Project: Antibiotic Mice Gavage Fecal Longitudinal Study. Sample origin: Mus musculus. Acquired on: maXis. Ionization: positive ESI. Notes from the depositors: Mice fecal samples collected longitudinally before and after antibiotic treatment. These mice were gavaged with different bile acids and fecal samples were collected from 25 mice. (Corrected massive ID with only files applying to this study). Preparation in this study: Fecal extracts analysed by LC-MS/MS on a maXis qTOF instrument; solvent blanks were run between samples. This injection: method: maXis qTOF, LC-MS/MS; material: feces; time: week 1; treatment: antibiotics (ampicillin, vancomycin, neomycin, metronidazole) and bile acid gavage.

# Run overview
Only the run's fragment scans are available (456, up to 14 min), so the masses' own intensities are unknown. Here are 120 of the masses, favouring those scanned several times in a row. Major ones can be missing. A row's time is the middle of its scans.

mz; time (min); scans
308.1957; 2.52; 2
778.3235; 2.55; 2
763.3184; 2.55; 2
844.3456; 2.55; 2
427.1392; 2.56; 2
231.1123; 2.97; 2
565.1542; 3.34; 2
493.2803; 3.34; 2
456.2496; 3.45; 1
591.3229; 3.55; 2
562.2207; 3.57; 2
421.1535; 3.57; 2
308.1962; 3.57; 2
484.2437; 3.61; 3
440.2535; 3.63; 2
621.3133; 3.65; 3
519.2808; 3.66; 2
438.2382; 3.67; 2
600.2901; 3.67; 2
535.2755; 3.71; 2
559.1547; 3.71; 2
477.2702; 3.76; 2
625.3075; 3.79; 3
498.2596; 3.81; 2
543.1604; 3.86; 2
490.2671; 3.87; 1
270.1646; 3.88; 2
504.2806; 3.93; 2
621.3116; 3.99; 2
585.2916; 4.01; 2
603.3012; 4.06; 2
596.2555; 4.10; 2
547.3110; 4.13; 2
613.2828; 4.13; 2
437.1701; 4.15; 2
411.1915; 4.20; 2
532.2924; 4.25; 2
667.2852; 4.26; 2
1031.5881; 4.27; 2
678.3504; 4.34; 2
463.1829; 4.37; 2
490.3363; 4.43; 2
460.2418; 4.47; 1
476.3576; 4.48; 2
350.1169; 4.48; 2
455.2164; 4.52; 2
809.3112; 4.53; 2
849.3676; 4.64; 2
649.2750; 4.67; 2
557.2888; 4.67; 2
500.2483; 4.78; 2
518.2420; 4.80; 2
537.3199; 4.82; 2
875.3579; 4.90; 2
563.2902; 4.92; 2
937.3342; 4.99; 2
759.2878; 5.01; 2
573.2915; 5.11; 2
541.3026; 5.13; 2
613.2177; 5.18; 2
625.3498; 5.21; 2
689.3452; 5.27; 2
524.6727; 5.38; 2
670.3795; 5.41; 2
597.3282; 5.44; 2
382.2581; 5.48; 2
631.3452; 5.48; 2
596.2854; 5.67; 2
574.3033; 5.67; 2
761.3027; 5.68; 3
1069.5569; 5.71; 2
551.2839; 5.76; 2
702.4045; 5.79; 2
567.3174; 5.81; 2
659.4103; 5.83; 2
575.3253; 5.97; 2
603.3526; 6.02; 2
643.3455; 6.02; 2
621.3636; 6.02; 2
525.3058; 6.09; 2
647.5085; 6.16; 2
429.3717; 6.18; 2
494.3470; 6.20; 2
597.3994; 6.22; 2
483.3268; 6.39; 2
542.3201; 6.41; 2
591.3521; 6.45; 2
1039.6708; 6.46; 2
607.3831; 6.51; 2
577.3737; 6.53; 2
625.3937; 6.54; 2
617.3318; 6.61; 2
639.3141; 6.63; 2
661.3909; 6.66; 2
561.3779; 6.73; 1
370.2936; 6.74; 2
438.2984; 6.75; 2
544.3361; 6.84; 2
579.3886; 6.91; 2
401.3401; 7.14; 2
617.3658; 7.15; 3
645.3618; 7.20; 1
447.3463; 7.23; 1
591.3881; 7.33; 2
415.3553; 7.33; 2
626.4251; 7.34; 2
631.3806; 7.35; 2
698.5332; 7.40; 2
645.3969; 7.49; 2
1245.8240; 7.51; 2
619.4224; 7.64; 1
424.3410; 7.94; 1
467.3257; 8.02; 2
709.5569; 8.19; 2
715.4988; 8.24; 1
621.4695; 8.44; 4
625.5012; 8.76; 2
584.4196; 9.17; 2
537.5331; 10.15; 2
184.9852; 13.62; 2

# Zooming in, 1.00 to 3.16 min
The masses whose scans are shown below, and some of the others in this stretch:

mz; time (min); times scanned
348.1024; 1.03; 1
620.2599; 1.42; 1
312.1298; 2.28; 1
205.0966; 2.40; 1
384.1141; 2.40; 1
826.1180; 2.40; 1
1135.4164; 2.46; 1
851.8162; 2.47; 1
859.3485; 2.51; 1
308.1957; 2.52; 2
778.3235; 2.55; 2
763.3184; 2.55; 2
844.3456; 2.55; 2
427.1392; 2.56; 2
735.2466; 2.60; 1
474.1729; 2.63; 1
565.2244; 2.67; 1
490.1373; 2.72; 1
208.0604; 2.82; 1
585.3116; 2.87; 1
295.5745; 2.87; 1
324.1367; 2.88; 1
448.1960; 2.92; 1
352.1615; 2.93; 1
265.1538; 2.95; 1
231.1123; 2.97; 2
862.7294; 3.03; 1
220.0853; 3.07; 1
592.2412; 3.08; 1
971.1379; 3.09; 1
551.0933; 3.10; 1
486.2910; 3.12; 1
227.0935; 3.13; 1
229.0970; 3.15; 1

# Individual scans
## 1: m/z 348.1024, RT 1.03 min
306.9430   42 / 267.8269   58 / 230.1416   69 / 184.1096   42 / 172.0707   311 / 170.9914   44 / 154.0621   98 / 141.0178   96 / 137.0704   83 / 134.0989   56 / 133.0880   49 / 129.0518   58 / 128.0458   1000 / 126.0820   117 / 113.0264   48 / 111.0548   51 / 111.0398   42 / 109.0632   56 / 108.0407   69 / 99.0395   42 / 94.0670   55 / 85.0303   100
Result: Losses from the precursor: C6H8O6 to 172.0707. [M+H]+ of C12H17N3O9; probably Cc1ncc([N+](=O)[O-])n1CCOC1OC(C(=O)O)C(O)C(O)C1O or a near isomer.

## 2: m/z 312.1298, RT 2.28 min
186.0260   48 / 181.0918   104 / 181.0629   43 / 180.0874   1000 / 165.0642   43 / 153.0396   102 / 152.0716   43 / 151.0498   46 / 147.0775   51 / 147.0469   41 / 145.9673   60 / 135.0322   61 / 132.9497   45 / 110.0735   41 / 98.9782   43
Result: Losses from the precursor: C5H8O4 to 180.0874. Likely N2,N2-Dimethylguanosine, CN(C)c1nc2c(ncn2C2OC(CO)C(O)C2O)c(=O)[nH]1 (C12H17N5O5, [M+H]+).
Structure candidates for C12H17N5O5 [M+H]+, most likely first:
- N2,N2-Dimethylguanosine, CN(C)c1nc2c(ncn2C2OC(CO)C(O)C2O)c(=O)[nH]1 0.83
- not listed 0.17

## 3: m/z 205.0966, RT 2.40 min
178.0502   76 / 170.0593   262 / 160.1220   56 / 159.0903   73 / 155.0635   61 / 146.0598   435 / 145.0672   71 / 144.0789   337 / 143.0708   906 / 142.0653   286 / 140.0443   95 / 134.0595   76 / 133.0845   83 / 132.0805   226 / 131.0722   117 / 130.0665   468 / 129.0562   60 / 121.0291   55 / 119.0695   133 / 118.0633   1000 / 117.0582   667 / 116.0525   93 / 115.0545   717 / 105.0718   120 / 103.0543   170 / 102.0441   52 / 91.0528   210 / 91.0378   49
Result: Losses from the precursor: H2O + NH3 to 170.0593. The ion is C11H13N2O2+. This scan alone may not settle the call.

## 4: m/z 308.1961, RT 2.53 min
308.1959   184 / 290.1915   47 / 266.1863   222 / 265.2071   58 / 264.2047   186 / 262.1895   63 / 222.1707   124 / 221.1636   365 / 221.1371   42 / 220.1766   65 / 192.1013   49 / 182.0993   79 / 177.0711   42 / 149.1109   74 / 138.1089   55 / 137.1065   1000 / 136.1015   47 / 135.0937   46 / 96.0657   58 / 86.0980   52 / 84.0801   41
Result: Losses from the precursor: C2H2O to 266.1863. Ion C16H26N3O3+, likely [M+H]+ of C16H25N3O3; structure open. This scan alone may not settle the call.

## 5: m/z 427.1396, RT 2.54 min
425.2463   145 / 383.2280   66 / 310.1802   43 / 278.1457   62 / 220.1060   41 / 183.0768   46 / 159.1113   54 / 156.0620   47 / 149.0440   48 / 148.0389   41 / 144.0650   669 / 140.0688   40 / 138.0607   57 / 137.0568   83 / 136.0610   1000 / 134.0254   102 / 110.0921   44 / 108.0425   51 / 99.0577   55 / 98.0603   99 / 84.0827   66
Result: Best ion formula, uncertain: C16H23N6O6S+.

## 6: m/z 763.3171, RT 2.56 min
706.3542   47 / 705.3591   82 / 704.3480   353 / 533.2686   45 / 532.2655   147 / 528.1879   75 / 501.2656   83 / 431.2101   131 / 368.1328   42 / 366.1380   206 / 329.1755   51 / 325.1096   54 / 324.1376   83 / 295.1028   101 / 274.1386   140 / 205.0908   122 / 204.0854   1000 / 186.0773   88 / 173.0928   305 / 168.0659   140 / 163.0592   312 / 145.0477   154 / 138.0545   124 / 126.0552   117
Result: Low-mass fragments fit 168.0659 C8H10NO3+, 126.0552 C6H8NO2+.

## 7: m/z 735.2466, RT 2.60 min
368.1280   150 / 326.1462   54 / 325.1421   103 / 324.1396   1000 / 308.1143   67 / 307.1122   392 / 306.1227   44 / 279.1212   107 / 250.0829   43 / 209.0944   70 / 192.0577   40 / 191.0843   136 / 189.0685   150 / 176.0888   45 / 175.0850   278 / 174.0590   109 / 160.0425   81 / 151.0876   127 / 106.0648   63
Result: Best ion formula, uncertain: C32H43N6O10S2+.

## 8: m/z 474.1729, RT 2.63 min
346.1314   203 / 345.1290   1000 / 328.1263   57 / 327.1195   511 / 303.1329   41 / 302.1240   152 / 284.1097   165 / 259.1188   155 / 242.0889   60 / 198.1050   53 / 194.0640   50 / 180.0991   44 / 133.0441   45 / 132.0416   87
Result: Losses from the precursor: C5H7NO3 to 345.1290. Likely Folinic acid, Nc1nc(=O)c2c([nH]1)NCC(CNc1ccc(C(=O)NC(CCC(=O)O)C(=O)O)cc1)N2C=O (C20H23N7O7, [M+H]+). Likely class: Carboxylic acids and derivatives.
Structure candidates for C20H23N7O7 [M+H]+, most likely first:
- Folinic acid, Nc1nc(=O)c2c([nH]1)NCC(CNc1ccc(C(=O)NC(CCC(=O)O)C(=O)O)cc1)N2C=O 0.72
- CN1C(=O)c2nc(N)nc(=O)n2CC1CNc1ccc(C(=O)NC(CCC(=O)O)C(=O)O)cc1 0.05
- 10-Formyltetrahydrofolate, Nc1nc2c(c(=O)[nH]1)NC(CN(C=O)c1ccc(C(=O)NC(CCC(=O)O)C(=O)O)cc1)CN2 0.03
- not listed 0.20

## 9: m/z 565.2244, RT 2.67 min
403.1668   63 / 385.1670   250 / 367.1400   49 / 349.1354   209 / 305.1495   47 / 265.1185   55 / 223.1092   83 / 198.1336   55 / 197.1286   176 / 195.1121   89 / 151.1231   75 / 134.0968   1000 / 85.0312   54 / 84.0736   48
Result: Low-mass fragments fit 151.1231 C9H15N2+, 134.0968 C9H12N+.

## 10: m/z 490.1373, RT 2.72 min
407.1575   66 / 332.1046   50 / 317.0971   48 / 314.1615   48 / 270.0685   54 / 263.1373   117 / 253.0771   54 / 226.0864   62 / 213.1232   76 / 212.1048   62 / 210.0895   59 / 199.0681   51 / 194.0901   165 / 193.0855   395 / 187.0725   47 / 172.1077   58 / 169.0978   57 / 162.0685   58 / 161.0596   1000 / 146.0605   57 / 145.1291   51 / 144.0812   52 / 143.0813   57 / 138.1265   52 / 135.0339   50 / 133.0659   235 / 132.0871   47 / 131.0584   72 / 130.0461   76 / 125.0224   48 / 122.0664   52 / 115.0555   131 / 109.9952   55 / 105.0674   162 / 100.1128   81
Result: Low-mass fragments fit 144.0812 C10H10N+, 100.1128 C6H14N+.

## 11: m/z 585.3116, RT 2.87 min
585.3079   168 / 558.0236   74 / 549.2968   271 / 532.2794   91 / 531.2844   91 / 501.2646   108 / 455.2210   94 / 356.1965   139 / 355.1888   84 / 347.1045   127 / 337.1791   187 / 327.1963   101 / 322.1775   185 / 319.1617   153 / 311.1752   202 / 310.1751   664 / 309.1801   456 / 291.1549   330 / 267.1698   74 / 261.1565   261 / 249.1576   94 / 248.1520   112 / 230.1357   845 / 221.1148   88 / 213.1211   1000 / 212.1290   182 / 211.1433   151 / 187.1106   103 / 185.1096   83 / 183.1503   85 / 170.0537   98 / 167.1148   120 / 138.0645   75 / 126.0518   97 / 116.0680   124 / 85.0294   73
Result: Ion C27H45N4O10+, likely [M+H]+ of C27H44N4O10; structure open. Likely class: Carboxylic acids and derivatives.
Structure candidates for C27H44N4O10 [M+H]+, most likely first:
- CC(C)CC(NCC(=O)C(O)C(O)C(O)CO)C(=O)N1CCCC1C(=O)N1CCCC1C(=O)N1CCCC1C(=O)O (in silico) 0.15
- CCC(C)C(NCC(=O)C(O)C(O)C(O)CO)C(=O)N1CCCC1C(=O)N1CCCC1C(=O)N1CCCC1C(=O)O (in silico) 0.05
- not listed 0.80

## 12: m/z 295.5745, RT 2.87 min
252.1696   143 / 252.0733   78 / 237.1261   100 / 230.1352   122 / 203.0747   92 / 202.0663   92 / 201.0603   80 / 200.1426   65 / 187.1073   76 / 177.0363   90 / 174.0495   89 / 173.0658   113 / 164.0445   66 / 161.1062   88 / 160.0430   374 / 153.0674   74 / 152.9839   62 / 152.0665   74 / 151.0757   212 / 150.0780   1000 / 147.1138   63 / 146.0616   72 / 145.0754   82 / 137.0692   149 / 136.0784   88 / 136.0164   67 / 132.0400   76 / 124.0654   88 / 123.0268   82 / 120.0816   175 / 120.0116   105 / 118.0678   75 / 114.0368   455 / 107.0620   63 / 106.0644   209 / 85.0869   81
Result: No annotation.

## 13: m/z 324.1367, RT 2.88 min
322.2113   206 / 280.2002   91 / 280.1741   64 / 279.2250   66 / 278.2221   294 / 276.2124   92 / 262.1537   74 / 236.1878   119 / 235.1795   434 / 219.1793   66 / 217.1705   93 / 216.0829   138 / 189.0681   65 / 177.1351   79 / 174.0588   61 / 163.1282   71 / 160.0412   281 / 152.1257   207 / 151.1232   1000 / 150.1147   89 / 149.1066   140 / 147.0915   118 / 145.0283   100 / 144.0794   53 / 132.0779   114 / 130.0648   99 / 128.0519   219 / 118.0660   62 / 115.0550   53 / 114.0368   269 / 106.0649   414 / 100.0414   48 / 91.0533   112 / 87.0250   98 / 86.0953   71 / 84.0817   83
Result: Best ion formula, uncertain: C15H22N3O3S+.
Structure candidates for C15H21N3O3S [M+H]+, most likely first:
- CC1(C)SC(CNC(=O)C(N)c2ccccc2)NC1C(=O)O 0.47
- CC1(C)SC(C(N)C(=O)NCc2ccccc2)NC1C(=O)O 0.05
- not listed 0.48

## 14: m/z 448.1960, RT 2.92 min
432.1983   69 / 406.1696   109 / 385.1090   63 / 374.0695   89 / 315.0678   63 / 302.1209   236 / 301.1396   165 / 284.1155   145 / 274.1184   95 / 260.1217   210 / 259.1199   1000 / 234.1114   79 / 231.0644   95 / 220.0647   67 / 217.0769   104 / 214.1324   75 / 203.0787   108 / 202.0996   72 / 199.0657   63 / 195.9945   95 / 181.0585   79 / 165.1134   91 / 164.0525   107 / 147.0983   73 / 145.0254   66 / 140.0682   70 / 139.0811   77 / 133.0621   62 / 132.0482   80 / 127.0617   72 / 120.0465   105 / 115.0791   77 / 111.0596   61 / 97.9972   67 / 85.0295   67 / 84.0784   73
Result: Best ion formula, uncertain: C19H26N7O6+. This scan alone may not settle the call.
Structure candidates for C19H25N7O6 [M+H]+, most likely first:
- NC1=NC2NCC(CNc3ccc(C(=O)NC(CCC(=O)O)C(=O)O)cc3)NC2C(=O)N1 0.32
- not listed 0.68

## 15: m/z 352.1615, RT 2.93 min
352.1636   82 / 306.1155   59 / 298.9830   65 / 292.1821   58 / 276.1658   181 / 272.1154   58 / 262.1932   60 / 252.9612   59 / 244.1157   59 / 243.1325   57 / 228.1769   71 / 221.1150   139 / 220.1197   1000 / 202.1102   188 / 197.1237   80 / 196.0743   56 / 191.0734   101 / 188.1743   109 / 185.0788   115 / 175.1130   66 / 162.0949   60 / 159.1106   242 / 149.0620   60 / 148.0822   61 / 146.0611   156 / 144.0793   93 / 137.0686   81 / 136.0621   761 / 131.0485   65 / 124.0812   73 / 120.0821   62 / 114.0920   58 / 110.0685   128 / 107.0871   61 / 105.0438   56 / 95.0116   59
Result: Losses from the precursor: C5H8O4 to 220.1197. Assigned ions: 220.1197 C10H14N5O+, 197.1237 C5H17N4O4+, 136.0621 C5H6N5+, 131.0485 C9H7O+. [M+H]+ of C15H21N5O5; probably N-2-Hydroxycyclopentyladenosine, OCC1OC(n2cnc3c(NC4CCCC4O)ncnc32)C(O)C1O or a near isomer. Likely class: Purine nucleosides.
Structure candidates for C15H21N5O5 [M+H]+, most likely first:
- N-2-Hydroxycyclopentyladenosine, OCC1OC(n2cnc3c(NC4CCCC4O)ncnc32)C(O)C1O 0.44
- not listed 0.56

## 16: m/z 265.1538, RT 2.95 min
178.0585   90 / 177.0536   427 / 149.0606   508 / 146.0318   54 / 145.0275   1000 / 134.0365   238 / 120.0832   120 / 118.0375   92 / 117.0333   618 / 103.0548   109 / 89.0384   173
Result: Fragment formulas: 177.0536 C10H9O3+, 145.0275 C9H5O2+, 117.0333 C8H5O+. Likely Feruloylputrescine, COc1cc(C=CC(=O)NCCCCN)ccc1O (C14H20N2O3, [M+H]+).
Structure candidates for C14H20N2O3 [M+H]+, most likely first:
- Feruloylputrescine, COc1cc(C=CC(=O)NCCCCN)ccc1O 0.75
- not listed 0.25

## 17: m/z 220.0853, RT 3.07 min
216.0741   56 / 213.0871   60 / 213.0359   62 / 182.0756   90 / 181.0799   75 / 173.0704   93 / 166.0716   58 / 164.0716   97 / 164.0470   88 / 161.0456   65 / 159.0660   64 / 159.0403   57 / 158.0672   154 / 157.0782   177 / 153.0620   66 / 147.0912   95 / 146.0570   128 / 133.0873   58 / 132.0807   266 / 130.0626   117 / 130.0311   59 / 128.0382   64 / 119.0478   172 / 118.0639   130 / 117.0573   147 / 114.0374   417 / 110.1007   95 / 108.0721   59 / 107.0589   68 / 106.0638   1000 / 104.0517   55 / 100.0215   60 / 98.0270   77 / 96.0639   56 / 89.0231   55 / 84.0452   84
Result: Low-mass fragments fit 147.0912 C9H11N2+, 84.0452 C4H6NO+.

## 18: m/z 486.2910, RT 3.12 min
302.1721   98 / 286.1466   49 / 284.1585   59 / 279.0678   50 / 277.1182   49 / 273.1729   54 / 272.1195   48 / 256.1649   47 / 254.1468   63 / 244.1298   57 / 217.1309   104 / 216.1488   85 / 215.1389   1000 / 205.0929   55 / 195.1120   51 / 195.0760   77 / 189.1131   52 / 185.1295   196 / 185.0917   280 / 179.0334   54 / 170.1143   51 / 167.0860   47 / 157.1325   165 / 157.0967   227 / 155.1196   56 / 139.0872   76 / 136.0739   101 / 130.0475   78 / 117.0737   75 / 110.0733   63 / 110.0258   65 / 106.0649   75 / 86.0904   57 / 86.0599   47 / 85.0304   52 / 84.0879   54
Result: Ion C22H40N5O7+, likely [M+H]+ of C22H39N5O7; structure open. This scan alone may not settle the call.
Structure candidates for C22H39N5O7 [M+H]+, most likely first:
- CC(C)CC(N)C(=O)NC(C)C(=O)NC(CO)C(=O)N1CCCC1C(=O)NC(C(=O)O)C(C)C (in silico) 0.07
- CC(C)CC(NC(=O)C(C)N)C(=O)NC(CO)C(=O)N1CCCC1C(=O)NC(C(=O)O)C(C)C (in silico) 0.03
- not listed 0.90

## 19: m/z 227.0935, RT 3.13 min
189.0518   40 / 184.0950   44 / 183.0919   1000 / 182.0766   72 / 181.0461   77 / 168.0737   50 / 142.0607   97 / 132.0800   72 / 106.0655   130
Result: Low-mass fragments fit 132.0800 C9H10N+, 106.0655 C7H8N+.

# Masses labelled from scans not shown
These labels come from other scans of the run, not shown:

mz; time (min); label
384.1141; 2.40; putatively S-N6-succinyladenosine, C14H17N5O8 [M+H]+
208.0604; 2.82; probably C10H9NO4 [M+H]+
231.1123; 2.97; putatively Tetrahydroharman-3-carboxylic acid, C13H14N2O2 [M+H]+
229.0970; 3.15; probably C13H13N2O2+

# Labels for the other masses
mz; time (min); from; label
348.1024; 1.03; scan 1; likely Cc1ncc([N+](=O)[O-])n1CCOC1OC(C(=O)O)C(O)C(O)C1O or an isomer, C12H17N3O9 [M+H]+
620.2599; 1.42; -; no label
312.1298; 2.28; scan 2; likely N2,N2-Dimethylguanosine, C12H17N5O5 [M+H]+
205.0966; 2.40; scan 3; probably C11H13N2O2+
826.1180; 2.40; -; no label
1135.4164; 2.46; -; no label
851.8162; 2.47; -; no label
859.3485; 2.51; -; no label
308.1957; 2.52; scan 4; probably C16H25N3O3 [M+H]+
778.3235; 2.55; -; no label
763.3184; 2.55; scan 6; no label
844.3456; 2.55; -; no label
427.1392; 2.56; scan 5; tentatively C16H23N6O6S+
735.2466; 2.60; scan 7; tentatively C32H43N6O10S2+
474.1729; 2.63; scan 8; likely Folinic acid, C20H23N7O7 [M+H]+
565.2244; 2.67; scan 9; no label
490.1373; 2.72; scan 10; no label
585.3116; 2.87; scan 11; probably C27H44N4O10 [M+H]+
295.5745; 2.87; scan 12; no label
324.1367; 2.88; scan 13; tentatively C15H22N3O3S+
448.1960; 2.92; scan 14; tentatively C19H26N7O6+
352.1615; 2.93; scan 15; likely N-2-Hydroxycyclopentyladenosine or an isomer, C15H21N5O5 [M+H]+
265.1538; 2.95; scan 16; likely Feruloylputrescine, C14H20N2O3 [M+H]+
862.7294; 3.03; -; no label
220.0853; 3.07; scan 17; no label
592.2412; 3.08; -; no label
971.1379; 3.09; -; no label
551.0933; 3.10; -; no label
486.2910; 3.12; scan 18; probably C22H39N5O7 [M+H]+
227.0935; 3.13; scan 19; no label